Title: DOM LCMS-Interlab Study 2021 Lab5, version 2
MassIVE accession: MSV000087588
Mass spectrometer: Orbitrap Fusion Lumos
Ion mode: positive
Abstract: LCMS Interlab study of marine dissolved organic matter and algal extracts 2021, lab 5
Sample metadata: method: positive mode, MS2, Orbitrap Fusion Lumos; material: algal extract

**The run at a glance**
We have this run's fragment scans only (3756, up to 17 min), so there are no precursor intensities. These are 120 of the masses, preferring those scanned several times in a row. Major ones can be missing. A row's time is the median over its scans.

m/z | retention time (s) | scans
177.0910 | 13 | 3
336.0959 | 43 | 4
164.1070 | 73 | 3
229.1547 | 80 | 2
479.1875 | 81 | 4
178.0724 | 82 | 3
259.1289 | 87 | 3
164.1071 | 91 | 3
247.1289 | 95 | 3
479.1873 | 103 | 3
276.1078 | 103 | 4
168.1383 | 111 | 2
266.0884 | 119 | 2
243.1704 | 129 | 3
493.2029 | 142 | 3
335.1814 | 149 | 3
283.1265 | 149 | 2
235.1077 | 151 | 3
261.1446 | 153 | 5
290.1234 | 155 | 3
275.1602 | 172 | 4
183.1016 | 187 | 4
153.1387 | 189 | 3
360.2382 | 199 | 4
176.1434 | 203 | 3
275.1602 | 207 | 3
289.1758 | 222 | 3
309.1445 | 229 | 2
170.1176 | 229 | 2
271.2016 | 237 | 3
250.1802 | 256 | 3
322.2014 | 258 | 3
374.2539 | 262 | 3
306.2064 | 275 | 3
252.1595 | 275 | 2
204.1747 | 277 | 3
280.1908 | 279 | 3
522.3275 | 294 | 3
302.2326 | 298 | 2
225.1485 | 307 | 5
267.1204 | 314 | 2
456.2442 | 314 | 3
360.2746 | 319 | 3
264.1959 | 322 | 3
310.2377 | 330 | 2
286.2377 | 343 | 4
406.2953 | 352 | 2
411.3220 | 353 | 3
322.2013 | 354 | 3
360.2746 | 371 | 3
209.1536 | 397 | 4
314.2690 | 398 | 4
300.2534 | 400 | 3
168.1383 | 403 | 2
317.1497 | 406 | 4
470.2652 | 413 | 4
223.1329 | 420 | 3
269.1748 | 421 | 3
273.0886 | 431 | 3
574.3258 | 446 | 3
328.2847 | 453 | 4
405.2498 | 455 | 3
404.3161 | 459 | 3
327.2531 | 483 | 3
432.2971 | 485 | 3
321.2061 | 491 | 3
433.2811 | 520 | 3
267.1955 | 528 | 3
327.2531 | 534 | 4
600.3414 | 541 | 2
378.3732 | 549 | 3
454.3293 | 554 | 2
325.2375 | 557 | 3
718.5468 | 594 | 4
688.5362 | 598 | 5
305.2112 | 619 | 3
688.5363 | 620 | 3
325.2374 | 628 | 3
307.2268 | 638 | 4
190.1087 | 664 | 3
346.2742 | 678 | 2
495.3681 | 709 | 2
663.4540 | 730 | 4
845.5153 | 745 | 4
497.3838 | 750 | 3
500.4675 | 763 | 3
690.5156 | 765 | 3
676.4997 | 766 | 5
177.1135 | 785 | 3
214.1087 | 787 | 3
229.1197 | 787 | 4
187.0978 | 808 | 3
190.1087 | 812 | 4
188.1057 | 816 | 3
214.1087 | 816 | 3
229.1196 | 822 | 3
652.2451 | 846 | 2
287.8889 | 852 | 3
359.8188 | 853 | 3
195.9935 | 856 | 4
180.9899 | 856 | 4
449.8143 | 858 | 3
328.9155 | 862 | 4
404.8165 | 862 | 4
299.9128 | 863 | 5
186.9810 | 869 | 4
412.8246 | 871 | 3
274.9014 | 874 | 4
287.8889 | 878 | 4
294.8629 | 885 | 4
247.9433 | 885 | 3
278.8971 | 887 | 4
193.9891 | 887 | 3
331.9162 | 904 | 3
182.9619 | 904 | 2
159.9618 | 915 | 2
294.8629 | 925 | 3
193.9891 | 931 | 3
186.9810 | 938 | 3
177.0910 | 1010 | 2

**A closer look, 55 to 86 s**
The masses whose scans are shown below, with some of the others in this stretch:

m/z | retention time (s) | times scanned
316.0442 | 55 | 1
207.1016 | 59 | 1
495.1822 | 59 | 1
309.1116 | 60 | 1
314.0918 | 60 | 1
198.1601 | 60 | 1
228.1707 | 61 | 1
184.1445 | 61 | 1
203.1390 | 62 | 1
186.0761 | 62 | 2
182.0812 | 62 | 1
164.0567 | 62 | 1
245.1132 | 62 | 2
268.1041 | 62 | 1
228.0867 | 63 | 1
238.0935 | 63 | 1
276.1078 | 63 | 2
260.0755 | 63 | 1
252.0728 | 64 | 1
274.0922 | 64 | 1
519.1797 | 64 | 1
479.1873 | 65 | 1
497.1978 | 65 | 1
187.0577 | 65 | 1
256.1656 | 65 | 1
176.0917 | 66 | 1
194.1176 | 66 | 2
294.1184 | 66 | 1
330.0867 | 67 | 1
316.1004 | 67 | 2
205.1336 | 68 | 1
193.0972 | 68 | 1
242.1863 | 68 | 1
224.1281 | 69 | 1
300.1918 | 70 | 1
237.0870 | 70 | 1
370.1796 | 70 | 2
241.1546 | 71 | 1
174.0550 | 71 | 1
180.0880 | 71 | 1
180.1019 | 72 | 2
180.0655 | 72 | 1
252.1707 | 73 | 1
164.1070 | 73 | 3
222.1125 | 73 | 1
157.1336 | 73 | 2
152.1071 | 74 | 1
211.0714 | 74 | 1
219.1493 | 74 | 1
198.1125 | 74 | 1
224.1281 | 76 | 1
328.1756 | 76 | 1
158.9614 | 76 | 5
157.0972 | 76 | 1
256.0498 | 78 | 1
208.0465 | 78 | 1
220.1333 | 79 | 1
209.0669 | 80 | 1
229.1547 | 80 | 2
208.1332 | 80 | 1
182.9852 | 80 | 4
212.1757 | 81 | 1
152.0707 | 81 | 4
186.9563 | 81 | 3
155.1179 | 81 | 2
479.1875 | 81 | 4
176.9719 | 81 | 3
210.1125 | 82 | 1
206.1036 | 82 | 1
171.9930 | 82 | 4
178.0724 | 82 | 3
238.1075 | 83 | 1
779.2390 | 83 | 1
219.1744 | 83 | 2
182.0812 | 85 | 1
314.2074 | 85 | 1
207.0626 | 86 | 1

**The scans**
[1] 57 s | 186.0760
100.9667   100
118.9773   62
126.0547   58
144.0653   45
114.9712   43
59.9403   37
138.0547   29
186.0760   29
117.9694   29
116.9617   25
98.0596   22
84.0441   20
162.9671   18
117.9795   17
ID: Composition C8H12NO4+; not identified further. Much of the strong signal is not assigned to this ion.

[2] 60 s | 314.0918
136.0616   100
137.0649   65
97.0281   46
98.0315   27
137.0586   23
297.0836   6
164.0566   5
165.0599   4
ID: Likely 5'-Deoxy-5'-(methylsulfinyl)adenosine, C[S+]([O-])CC1OC(n2cnc3c(N)ncnc32)C(O)C1O or a close isomer (C11H15N5O4S, [M+H]+).
Fragment ions: 97.0281 C5H5O2+; 136.0616 C5H6N5+ (loss of C6H10O4S); 137.0586 C8H9O2+ (loss of C3H7N5O2S); 164.0566 C6H6N5O+ (loss of C5H10O3S)
Structure candidates for C11H15N5O4S [M+H]+, most likely first: 5'-Deoxy-5'-(methylsulfinyl)adenosine, C[S+]([O-])CC1OC(n2cnc3c(N)ncnc32)C(O)C1O (35%); other (65%)

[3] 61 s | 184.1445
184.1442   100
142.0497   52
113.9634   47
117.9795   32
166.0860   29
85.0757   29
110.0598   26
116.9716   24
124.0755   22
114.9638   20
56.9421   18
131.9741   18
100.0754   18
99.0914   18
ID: Ion formula probably C9H18N3O+. The call may need more than this one scan.

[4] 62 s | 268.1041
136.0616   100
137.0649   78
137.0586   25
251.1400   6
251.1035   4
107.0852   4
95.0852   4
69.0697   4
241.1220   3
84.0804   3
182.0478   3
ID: Tentatively Adenosine, Nc1ncnc2c1ncn2C1OC(CO)C(O)C1O or a related isomer (C10H13N5O4, [M+H]+).
Fragment ions: 136.0616 C5H6N5+ (loss of C5H8O4)
Structure candidates for C10H13N5O4 [M+H]+, most likely first: Adenosine, Nc1ncnc2c1ncn2C1OC(CO)C(O)C1O (11%); 2-(6-aminopurin-9-yl)oxane-3,4,5-triol, Nc1ncnc2c1ncn2C1OCC(O)C(O)C1O (6%); 2-(hydroxymethyl)-5-(2-imino-1H-purin-9-yl)oxolane-3,4-diol, N=c1nc2c(c[nH]1)ncn2C1OC(CO)C(O)C1O (5%); other (78%)

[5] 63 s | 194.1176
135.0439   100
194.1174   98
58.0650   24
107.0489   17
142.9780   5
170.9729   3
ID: Ion C11H16NO2+, likely [M]+ of C11H16NO2; structure open.
Fragment ions: 58.0650 C3H8N+ (loss of C8H8O2); 107.0489 C7H7O+ (loss of C4H9NO); 135.0439 C8H7O2+ (loss of C3H9N); 194.1174 precursor
Structure candidates for C11H16NO2 [M]+, most likely first: (4-carboxyphenyl)methyl-trimethylazanium, C[N+](C)(C)Cc1ccc(C(=O)O)cc1 (57%); (3-carboxyphenyl)methyl-trimethylazanium, C[N+](C)(C)Cc1cccc(C(=O)O)c1 (6%); other (37%)

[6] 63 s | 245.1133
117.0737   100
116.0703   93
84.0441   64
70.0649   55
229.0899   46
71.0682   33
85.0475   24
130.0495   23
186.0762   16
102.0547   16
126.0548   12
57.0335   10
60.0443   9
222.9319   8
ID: Ion C10H17N2O5+, likely [M+H]+ of C10H16N2O5; structure open.
Fragment ions: 57.0335 C3H5O+ (loss of C7H12N2O4); 60.0443 C2H6NO+ (loss of C8H11NO4); 70.0649 C4H8N+ (loss of C6H9NO5); 84.0441 C4H6NO+ (loss of C6H11NO4); 102.0547 C4H8NO2+ (loss of C6H9NO3); 116.0703 C5H10NO2+ (loss of C5H7NO3); 126.0548 C6H8NO2+ (loss of C4H9NO3); 130.0495 C5H8NO3+ (loss of C5H9NO2); 186.0762 C8H12NO4+ (loss of C2H5NO)

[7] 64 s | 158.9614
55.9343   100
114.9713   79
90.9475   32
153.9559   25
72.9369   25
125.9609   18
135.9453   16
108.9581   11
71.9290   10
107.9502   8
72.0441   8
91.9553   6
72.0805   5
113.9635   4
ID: Reads as salt cluster ion.

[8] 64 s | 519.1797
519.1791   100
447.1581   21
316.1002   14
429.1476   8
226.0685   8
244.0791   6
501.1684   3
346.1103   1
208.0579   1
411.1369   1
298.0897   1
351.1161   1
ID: [M+Na]+ of C19H32N2O13, probably (NAG)(NAM)-None, CC(=O)NC1C(OC2C(CO)OC(O)C(NC(C)=O)C2OC(C)C(=O)O)OC(CO)C(O)C1O. Class: Organooxygen compounds.
Fragment ions: 208.0579 C8H11NNaO4+; 226.0685 C8H13NNaO5+; 244.0791 C8H15NNaO6+; 316.1002 C11H19NNaO8+; 346.1103 C12H21NNaO9+ (loss of C7H11NO4); 411.1369 C16H24N2NaO9+ (loss of C3H8O4); 429.1476 C16H26N2NaO10+ (loss of C3H6O3); 447.1581 C16H28N2NaO11+ (loss of C3H4O2); 501.1684 C19H30N2NaO12+ (loss of H2O); 519.1791 precursor
Structure candidates for C19H32N2O13 [M+Na]+, most likely first: (NAG)(NAM)-None, CC(=O)NC1C(OC2C(CO)OC(O)C(NC(C)=O)C2OC(C)C(=O)O)OC(CO)C(O)C1O (74%); CC(=O)NC(C=O)C(OC(C)C(=O)O)C(OC1OC(CO)C(O)C(O)C1NC(C)=O)C(O)CO (10%); beta-MurNAc-(1->4)-GlcpNAc, CC(=O)NC1C(O)OC(CO)C(OC2OC(CO)C(O)C(OC(C)C(=O)O)C2NC(C)=O)C1O (3%); other (13%)

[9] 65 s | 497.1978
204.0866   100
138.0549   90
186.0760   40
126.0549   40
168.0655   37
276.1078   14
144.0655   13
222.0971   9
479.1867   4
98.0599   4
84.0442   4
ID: Elutes with scan 8, and together they fit one molecule, C19H32N2O13, as [M+Na]+ there and [M+H]+ here. Level 2: (NAG)(NAM)-None | C19H32N2O13 | [M+H]+ | CC(=O)NC1C(OC2C(CO)OC(O)C(NC(C)=O)C2OC(C)C(=O)O)OC(CO)C(O)C1O.
Fragment ions: 84.0442 C4H6NO+; 98.0599 C5H8NO+; 126.0549 C6H8NO2+; 138.0549 C7H8NO2+; 144.0655 C6H10NO3+; 168.0655 C8H10NO3+; 186.0760 C8H12NO4+; 204.0866 C8H14NO5+ HexNAc oxonium; 276.1078 C11H18NO7+ (*C1C(CO)OC(O)C(NC(C)=O)C1OC(C)C(=O)O)

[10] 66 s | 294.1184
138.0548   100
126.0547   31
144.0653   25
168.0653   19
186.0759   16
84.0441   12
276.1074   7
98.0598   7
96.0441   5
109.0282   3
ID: N-Acetylmuramic Acid, C11H19NO8, [M+H]+, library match (level 2). SMILES CC(O)=NC1C(O)OC(CO)C(O)C1OC(C)C(=O)O.
Fragment ions: 84.0441 C4H6NO+; 96.0441 C5H6NO+ (loss of C6H14O7); 98.0598 C5H8NO+ (loss of C6H12O7); 109.0282 C6H5O2+; 126.0547 C6H8NO2+ (loss of C5H12O6); 138.0548 C7H8NO2+; 144.0653 C6H10NO3+ (loss of C5H10O5); 168.0653 C8H10NO3+; 186.0759 C8H12NO4+ (loss of C3H8O4); 276.1074 C11H18NO7+ (loss of H2O)

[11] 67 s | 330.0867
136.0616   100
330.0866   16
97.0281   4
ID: Small ions: 136.0616 C5H6N5+. Possible markers: 136.0616 (protonated adenine). Candidate ion formulas, none certain: C11H16N5O5S+, score 0.87. If right, neutral C11H15N5O5S, [M+H]+. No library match.

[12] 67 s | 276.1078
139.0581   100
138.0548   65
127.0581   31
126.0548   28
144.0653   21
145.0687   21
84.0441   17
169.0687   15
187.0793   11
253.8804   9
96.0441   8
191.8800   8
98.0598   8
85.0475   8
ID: Elutes with scan 10, and together they fit one molecule, C11H19NO8, as [M+H]+ there and [M+H-H2O]+ here. So this ion is probably C11H18NO7+.

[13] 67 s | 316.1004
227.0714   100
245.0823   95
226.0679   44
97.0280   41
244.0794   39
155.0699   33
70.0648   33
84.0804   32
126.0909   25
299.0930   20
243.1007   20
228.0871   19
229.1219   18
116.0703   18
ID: Appears at about the same time as scan 10, and the two masses fit one molecule, C11H19NO8, as [M+H]+ there and [M+Na]+ here. So this ion is probably C11H19NNaO8+.

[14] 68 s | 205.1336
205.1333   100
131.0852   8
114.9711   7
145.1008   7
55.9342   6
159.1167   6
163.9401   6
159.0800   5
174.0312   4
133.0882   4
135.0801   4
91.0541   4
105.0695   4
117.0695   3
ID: Ion formula probably C12H17N2O+.
Fragment ions: 91.0541 C7H7+ (loss of C5H10N2O); 105.0695 C8H9+ (loss of C4H8N2O); 117.0695 C9H9+ (loss of C3H8N2O); 131.0852 C10H11+ (loss of C2H6N2O); 135.0801 C9H11O+ (loss of C3H6N2); 145.1008 C11H13+ (loss of CH4N2O); 159.0800 C11H11O+ (loss of CH6N2); 205.1333 precursor

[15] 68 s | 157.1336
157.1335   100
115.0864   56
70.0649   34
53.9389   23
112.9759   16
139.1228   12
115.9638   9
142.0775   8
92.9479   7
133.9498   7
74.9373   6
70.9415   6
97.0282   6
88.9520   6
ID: Ion C8H17N2O+, likely [M+H]+ of C8H16N2O; structure open.
Fragment ions: 70.0649 C4H8N+ (loss of C4H9NO); 115.0864 C5H11N2O+ (loss of C3H6); 139.1228 C8H15N2+ (loss of H2O); 157.1335 precursor

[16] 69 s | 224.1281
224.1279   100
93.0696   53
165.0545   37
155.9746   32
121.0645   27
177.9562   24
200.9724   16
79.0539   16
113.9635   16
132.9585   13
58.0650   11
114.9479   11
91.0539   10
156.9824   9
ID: Ion formula probably C12H18NO3+.
Fragment ions: 58.0650 C3H8N+ (loss of C9H10O3); 79.0539 C6H7+ (loss of C6H11NO3); 91.0539 C7H7+ (loss of C5H11NO3); 93.0696 C7H9+ (loss of C5H9NO3); 121.0645 C8H9O+ (loss of C4H9NO2); 165.0545 C9H9O3+ (loss of C3H9N); 224.1279 precursor

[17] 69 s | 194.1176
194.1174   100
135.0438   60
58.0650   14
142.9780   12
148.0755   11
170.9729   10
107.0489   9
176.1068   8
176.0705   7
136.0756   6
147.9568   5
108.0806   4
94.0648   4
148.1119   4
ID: Composition C11H16NO2+; not identified further.
Fragment ions: 58.0650 C3H8N+ (loss of C8H8O2); 94.0648 C6H8N+ (loss of C5H8O2); 107.0489 C7H7O+ (loss of C4H9NO); 108.0806 C7H10N+ (loss of C4H6O2); 135.0438 C8H7O2+ (loss of C3H9N); 136.0756 C8H10NO+ (loss of C3H6O); 148.0755 C9H10NO+ (loss of C2H6O); 148.1119 C10H14N+ (loss of CH2O2); 176.1068 C11H14NO+ (loss of H2O); 194.1174 precursor
Structure candidates for C11H16NO2 [M]+, most likely first: (4-carboxyphenyl)methyl-trimethylazanium, C[N+](C)(C)Cc1ccc(C(=O)O)cc1 (42%); other (58%)

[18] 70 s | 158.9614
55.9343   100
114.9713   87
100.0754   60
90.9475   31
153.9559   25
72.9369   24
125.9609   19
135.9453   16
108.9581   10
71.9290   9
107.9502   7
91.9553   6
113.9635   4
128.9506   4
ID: Reads as salt cluster ion.

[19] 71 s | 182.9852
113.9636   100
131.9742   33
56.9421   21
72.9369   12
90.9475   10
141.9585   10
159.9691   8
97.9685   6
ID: Reads as inorganic or metal-containing ion.

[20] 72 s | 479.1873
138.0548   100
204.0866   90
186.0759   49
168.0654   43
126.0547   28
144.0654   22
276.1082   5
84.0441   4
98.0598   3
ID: Likely (NAG)(NAM)-None, CC(=O)NC1C(OC2C(CO)OC(O)C(NC(C)=O)C2OC(C)C(=O)O)OC(CO)C(O)C1O or a close isomer (C19H32N2O13, [M+H-H2O]+).
Fragment ions: 84.0441 C4H6NO+; 126.0547 C6H8NO2+; 138.0548 C7H8NO2+; 144.0654 C6H10NO3+; 168.0654 C8H10NO3+; 186.0759 C8H12NO4+; 204.0866 C8H14NO5+
Structure candidates, most likely first: (NAG)(NAM)-None, CC(=O)NC1C(OC2C(CO)OC(O)C(NC(C)=O)C2OC(C)C(=O)O)OC(CO)C(O)C1O as [M+H-H2O]+ (48%); (NAG)(anNAM)-None, CC(=O)NC1C(OC2C3COC(O3)C(NC(C)=O)C2OC(C)C(=O)O)OC(CO)C(O)C1O as [M+H]+ (7%); beta-MurNAc-(1->4)-GlcpNAc, CC(=O)NC1C(O)OC(CO)C(OC2OC(CO)C(O)C(OC(C)C(=O)O)C2NC(C)=O)C1O as [M+H-H2O]+ (7%); CC(=O)NC1C(OC(=O)C(C)OC2C(O)C(CO)OC(O)C2NC(C)=O)OC(CO)C(O)C1O as [M+H-H2O]+ (3%); other (35%)

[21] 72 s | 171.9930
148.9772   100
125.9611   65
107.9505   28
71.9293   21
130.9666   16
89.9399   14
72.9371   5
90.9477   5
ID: Reads as inorganic or metal-containing ion.

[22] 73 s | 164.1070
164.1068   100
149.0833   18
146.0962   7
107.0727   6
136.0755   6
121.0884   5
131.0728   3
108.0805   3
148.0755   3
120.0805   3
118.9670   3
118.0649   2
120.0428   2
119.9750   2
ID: Composition C10H14NO+; not identified further.
Fragment ions: 107.0727 C7H9N+•; 108.0805 C7H10N+ (loss of C3H4O); 118.0649 C8H8N+ (loss of C2H6O); 120.0805 C8H10N+ (loss of C2H4O); 121.0884 C8H11N+•; 131.0728 C9H9N+•; 136.0755 C8H10NO+ (loss of C2H4); 146.0962 C10H12N+ (loss of H2O); 148.0755 C9H10NO+ (loss of CH4); 149.0833 C9H11NO+•; 164.1068 precursor

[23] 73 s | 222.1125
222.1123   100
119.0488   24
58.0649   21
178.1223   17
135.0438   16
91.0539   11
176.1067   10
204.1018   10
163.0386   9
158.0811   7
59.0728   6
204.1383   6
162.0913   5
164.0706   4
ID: Composition C12H16NO3+; not identified further.
Fragment ions: 58.0649 C3H8N+ (loss of C9H8O3); 91.0539 C7H7+ (loss of C5H9NO3); 119.0488 C8H7O+ (loss of C4H9NO2); 135.0438 C8H7O2+ (loss of C4H9NO); 158.0811 C7H12NO3+ (loss of C5H4); 162.0913 C10H12NO+ (loss of C2H4O2); 163.0386 C9H7O3+ (loss of C3H9N); 164.0706 C9H10NO2+ (loss of C3H6O); 176.1067 C11H14NO+ (loss of CH2O2); 178.1223 C11H16NO+ (loss of CO2); 204.1018 C12H14NO2+ (loss of H2O); 222.1123 precursor

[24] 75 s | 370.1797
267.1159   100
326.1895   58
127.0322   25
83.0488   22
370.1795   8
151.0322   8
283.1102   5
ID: Neutral losses: CO2 to 326.1895. Candidate ion formulas, none certain: C17H28N3O4S+, score 0.76; C25H24NO2+, score 0.19. If right, neutral C17H27N3O4S, [M+H]+. If C17H28N3O4S+: peaks explained: 326.1895 C16H28N3O2S+, 283.1102 C13H19N2O3S+, 267.1159 C13H19N2O2S+, 151.0322 C7H7N2S+, 127.0322 C5H7N2S+, 83.0488 C5H7O+. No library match.

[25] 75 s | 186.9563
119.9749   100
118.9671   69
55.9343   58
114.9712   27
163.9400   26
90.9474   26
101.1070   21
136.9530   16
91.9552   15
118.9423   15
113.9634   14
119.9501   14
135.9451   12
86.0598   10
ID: Reads as inorganic or metal-containing ion.

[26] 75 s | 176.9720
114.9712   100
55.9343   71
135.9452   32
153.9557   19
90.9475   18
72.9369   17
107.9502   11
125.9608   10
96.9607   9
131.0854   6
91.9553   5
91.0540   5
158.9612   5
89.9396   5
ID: Reads as inorganic or metal-containing ion.

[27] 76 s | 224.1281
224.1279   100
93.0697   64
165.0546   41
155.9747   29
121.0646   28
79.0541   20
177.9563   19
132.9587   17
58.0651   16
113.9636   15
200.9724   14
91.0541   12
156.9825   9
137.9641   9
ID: Composition C12H18NO3+; not identified further.
Fragment ions: 58.0651 C3H8N+ (loss of C9H10O3); 79.0541 C6H7+ (loss of C6H11NO3); 91.0541 C7H7+ (loss of C5H11NO3); 93.0697 C7H9+ (loss of C5H9NO3); 121.0646 C8H9O+ (loss of C4H9NO2); 165.0546 C9H9O3+ (loss of C3H9N); 224.1279 precursor

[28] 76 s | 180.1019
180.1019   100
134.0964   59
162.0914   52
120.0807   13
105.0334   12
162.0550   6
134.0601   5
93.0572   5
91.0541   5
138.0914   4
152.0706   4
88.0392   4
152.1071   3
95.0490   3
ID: Ion C10H14NO2+, likely [M+H]+ of C10H13NO2; structure open.
Fragment ions: 88.0392 C3H6NO2+ (loss of C7H8); 91.0541 C7H7+ (loss of C3H7NO2); 95.0490 C6H7O+ (loss of C4H7NO); 105.0334 C7H5O+ (loss of C3H9NO); 120.0807 C8H10N+ (loss of C2H4O2); 134.0601 C8H8NO+ (loss of C2H6O); 134.0964 C9H12N+ (loss of CH2O2); 138.0914 C8H12NO+ (loss of C2H2O); 152.0706 C8H10NO2+ (loss of C2H4); 152.1071 C9H14NO+ (loss of CO); 162.0914 C10H12NO+ (loss of H2O); 180.1019 precursor
Structure candidates for C10H13NO2 [M+H]+, most likely first: fusaric acid, CCCCc1ccc(C(=O)O)nc1 (6%); 3-(5-ethyl-2-pyridinyl)propanoic acid, CCc1ccc(CCC(=O)O)nc1 (4%); other (90%)

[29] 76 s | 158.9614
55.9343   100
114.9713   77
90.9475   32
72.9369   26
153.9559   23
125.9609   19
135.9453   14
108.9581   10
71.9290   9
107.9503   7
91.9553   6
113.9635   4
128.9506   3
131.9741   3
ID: Reads as salt cluster ion.

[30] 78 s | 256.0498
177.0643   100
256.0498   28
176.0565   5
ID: No formula scored well. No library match.

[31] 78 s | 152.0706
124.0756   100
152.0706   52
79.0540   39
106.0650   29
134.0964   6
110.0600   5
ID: Composition C8H10NO2+; not identified further.
Fragment ions: 79.0540 C6H7+ (loss of C2H3NO2); 106.0650 C7H8N+ (loss of CH2O2); 110.0600 C6H8NO+ (loss of C2H2O); 124.0756 C7H10NO+ (loss of CO); 152.0706 precursor

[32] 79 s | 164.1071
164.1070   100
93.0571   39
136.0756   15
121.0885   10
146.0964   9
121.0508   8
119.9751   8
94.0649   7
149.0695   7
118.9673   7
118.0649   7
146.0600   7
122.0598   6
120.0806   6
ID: Composition C10H14NO+; not identified further.
Fragment ions: 93.0571 C6H7N+•; 94.0649 C6H8N+ (loss of C4H6O); 118.0649 C8H8N+ (loss of C2H6O); 120.0806 C8H10N+ (loss of C2H4O); 121.0885 C8H11N+•; 122.0598 C7H8NO+ (loss of C3H6); 136.0756 C8H10NO+ (loss of C2H4); 146.0964 C10H12N+ (loss of H2O); 164.1070 precursor

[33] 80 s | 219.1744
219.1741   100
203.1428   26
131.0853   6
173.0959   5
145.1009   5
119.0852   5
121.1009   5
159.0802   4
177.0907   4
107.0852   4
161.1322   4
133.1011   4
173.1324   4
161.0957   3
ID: Composition C15H23O+; not identified further.
Fragment ions: 107.0852 C8H11+ (loss of C7H12O); 119.0852 C9H11+ (loss of C6H12O); 121.1009 C9H13+ (loss of C6H10O); 131.0853 C10H11+ (loss of C5H12O); 133.1011 C10H13+ (loss of C5H10O); 145.1009 C11H13+ (loss of C4H10O); 161.0957 C11H13O+ (loss of C4H10); 161.1322 C12H17+ (loss of C3H6O); 173.1324 C13H17+ (loss of C2H6O); 203.1428 C14H19O+ (loss of CH4); 219.1741 precursor

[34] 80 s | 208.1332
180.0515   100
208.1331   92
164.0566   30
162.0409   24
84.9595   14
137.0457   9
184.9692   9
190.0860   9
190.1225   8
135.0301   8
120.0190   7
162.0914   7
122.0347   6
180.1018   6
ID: Ion formula probably C12H18NO2+.

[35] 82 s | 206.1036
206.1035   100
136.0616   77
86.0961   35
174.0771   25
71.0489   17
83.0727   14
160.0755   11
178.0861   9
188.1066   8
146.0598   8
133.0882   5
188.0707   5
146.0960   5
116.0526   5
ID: Neutral losses: CH4O to 174.0771. Candidate ion formulas, none certain: C9H12N5O+, score 0.80. If C9H12N5O+: peaks explained: 174.0771 C8H8N5+, 136.0616 C5H6N5+, 71.0489 C4H7O+. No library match.

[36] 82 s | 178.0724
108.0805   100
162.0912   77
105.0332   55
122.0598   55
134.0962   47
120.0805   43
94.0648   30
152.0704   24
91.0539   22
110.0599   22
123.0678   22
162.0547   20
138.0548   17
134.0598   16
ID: Composition C7H8N5O+; not identified further. This scan alone may not settle the call.

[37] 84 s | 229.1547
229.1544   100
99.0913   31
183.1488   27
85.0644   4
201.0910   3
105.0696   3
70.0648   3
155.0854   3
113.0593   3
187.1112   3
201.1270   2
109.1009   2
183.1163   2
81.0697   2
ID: Ion C11H21N2O3+, likely [M+H]+ of C11H20N2O3; structure open.
Fragment ions: 70.0648 C4H8N+ (loss of C7H13NO3); 81.0697 C6H9+ (loss of C5H12N2O3); 85.0644 C5H9O+ (loss of C6H12N2O2); 99.0913 C5H11N2+ (loss of C6H10O3); 105.0696 C8H9+; 109.1009 C8H13+ (loss of C3H8N2O3); 113.0593 C6H9O2+ (loss of C5H12N2O); 183.1488 C10H19N2O+ (loss of CH2O2); 229.1544 precursor

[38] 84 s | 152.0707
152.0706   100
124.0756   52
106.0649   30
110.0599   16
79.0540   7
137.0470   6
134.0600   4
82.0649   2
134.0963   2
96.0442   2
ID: Composition C8H10NO2+; not identified further.
Fragment ions: 79.0540 C6H7+ (loss of C2H3NO2); 82.0649 C5H8N+ (loss of C3H2O2); 106.0649 C7H8N+ (loss of CH2O2); 110.0599 C6H8NO+ (loss of C2H2O); 124.0756 C7H10NO+ (loss of CO); 134.0600 C8H8NO+ (loss of H2O); 137.0470 C7H7NO2+•; 152.0706 precursor

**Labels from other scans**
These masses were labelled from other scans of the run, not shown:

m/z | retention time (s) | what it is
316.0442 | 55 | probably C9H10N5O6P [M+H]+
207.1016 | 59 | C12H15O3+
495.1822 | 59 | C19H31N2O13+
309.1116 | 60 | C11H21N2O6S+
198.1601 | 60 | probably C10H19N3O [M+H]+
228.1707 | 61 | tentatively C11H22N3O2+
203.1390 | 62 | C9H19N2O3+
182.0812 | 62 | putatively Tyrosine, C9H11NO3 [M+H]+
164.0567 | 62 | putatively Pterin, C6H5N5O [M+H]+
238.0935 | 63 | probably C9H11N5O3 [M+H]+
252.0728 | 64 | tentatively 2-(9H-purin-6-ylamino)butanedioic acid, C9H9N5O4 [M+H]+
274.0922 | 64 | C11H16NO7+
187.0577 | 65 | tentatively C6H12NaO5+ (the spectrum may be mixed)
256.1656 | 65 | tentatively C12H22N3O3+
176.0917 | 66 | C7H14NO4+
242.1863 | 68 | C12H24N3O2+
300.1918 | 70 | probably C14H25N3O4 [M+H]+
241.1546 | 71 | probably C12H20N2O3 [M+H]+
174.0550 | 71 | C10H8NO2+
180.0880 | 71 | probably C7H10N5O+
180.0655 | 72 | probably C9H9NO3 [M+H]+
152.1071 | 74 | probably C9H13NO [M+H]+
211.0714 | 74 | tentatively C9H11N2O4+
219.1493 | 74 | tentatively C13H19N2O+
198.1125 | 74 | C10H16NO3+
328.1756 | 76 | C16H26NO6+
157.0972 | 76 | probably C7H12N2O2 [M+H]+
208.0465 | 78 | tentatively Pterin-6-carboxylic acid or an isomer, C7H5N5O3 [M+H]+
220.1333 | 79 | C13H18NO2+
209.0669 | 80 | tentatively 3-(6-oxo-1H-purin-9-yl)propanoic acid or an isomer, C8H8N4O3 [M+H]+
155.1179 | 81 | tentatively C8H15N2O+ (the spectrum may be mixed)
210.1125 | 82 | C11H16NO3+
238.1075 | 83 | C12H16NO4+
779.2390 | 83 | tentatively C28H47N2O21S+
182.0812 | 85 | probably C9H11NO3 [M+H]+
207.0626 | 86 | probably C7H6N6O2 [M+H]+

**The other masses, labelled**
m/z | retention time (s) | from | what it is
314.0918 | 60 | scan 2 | likely 5'-Deoxy-5'-(methylsulfinyl)adenosine or an isomer, C11H15N5O4S [M+H]+
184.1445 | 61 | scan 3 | tentatively C9H18N3O+
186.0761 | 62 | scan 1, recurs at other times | probably C8H12NO4+ (the spectrum may be mixed) (perhaps background, or a peak's tail)
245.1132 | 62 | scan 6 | probably C10H16N2O5 [M+H]+
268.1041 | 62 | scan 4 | tentatively Adenosine or an isomer, C10H13N5O4 [M+H]+
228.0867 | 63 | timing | probably [M+H-NH3]+ of the molecule that gives 245.1132 (C10H16N2O5)
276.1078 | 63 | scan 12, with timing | probably [M+H-H2O]+ of the molecule that gives 294.1184 (putatively N-Acetylmuramic Acid)
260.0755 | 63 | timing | probably [M+Na]+ of the molecule that gives 238.0935 (C9H11N5O3)
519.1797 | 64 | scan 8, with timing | probably [M+Na]+ of the molecule that gives 497.1978 (putatively (NAG)(NAM)-None)
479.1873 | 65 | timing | probably [M+H-H2O]+ of the molecule that gives 497.1978 (putatively (NAG)(NAM)-None)
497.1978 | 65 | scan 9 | putatively (NAG)(NAM)-None, C19H32N2O13 [M+H]+
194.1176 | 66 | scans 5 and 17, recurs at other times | probably C11H16NO2 [M]+ (perhaps background, or a peak's tail)
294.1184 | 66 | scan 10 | putatively N-Acetylmuramic Acid, C11H19NO8 [M+H]+
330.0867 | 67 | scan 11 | unassigned
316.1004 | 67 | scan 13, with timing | probably [M+Na]+ of the molecule that gives 294.1184 (putatively N-Acetylmuramic Acid)
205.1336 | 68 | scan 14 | tentatively C12H17N2O+
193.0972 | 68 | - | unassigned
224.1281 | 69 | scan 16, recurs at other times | tentatively C12H18NO3+ (perhaps background, or a peak's tail)
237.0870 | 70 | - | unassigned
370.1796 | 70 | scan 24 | unassigned
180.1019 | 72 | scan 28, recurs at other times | probably C10H13NO2 [M+H]+ (perhaps background, or a peak's tail)
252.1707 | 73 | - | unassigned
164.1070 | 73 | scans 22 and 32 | C10H14NO+
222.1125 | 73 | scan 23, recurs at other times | C12H16NO3+ (perhaps background, or a peak's tail)
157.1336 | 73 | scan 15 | probably C8H16N2O [M+H]+
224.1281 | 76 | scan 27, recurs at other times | C12H18NO3+ (perhaps background, or a peak's tail)
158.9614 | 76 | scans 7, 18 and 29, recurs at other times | probably a salt cluster ion (perhaps background, or a peak's tail)
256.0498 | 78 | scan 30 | unassigned
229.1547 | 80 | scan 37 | probably C11H20N2O3 [M+H]+
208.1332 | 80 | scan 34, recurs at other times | tentatively C12H18NO2+ (perhaps background, or a peak's tail)
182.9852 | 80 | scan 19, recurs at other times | probably an inorganic or metal-containing ion (perhaps background, or a peak's tail)
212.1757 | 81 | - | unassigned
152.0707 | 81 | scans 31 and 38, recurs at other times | C8H10NO2+ (perhaps background, or a peak's tail)
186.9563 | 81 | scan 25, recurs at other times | probably an inorganic or metal-containing ion (perhaps background, or a peak's tail)
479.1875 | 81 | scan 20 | likely (NAG)(NAM)-None or an isomer, C19H32N2O13 [M+H-H2O]+
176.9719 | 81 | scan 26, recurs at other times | probably an inorganic or metal-containing ion (perhaps background, or a peak's tail)
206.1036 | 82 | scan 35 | unassigned
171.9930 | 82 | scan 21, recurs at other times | probably an inorganic or metal-containing ion (perhaps background, or a peak's tail)
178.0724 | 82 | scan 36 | probably C7H8N5O+
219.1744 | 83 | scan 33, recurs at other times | C15H23O+ (perhaps background, or a peak's tail)
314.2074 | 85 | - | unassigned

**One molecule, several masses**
- At 62 s, 2 masses probably come from one molecule, C10H16N2O5: 245.1132 [M+H]+ and 228.0867 [M+H-NH3]+.
- At 63 s, 2 masses probably come from one molecule, C9H11N5O3: 238.0935 [M+H]+ and 260.0755 [M+Na]+.
- At 65 s, 3 masses probably come from one molecule, putatively (NAG)(NAM)-None (C19H32N2O13): 497.1978 [M+H]+, 519.1797 [M+Na]+ and 479.1873 [M+H-H2O]+.
- At 66 s, 3 masses probably come from one molecule, putatively N-Acetylmuramic Acid (C11H19NO8): 294.1184 [M+H]+, 316.1004 [M+Na]+ and 276.1078 [M+H-H2O]+.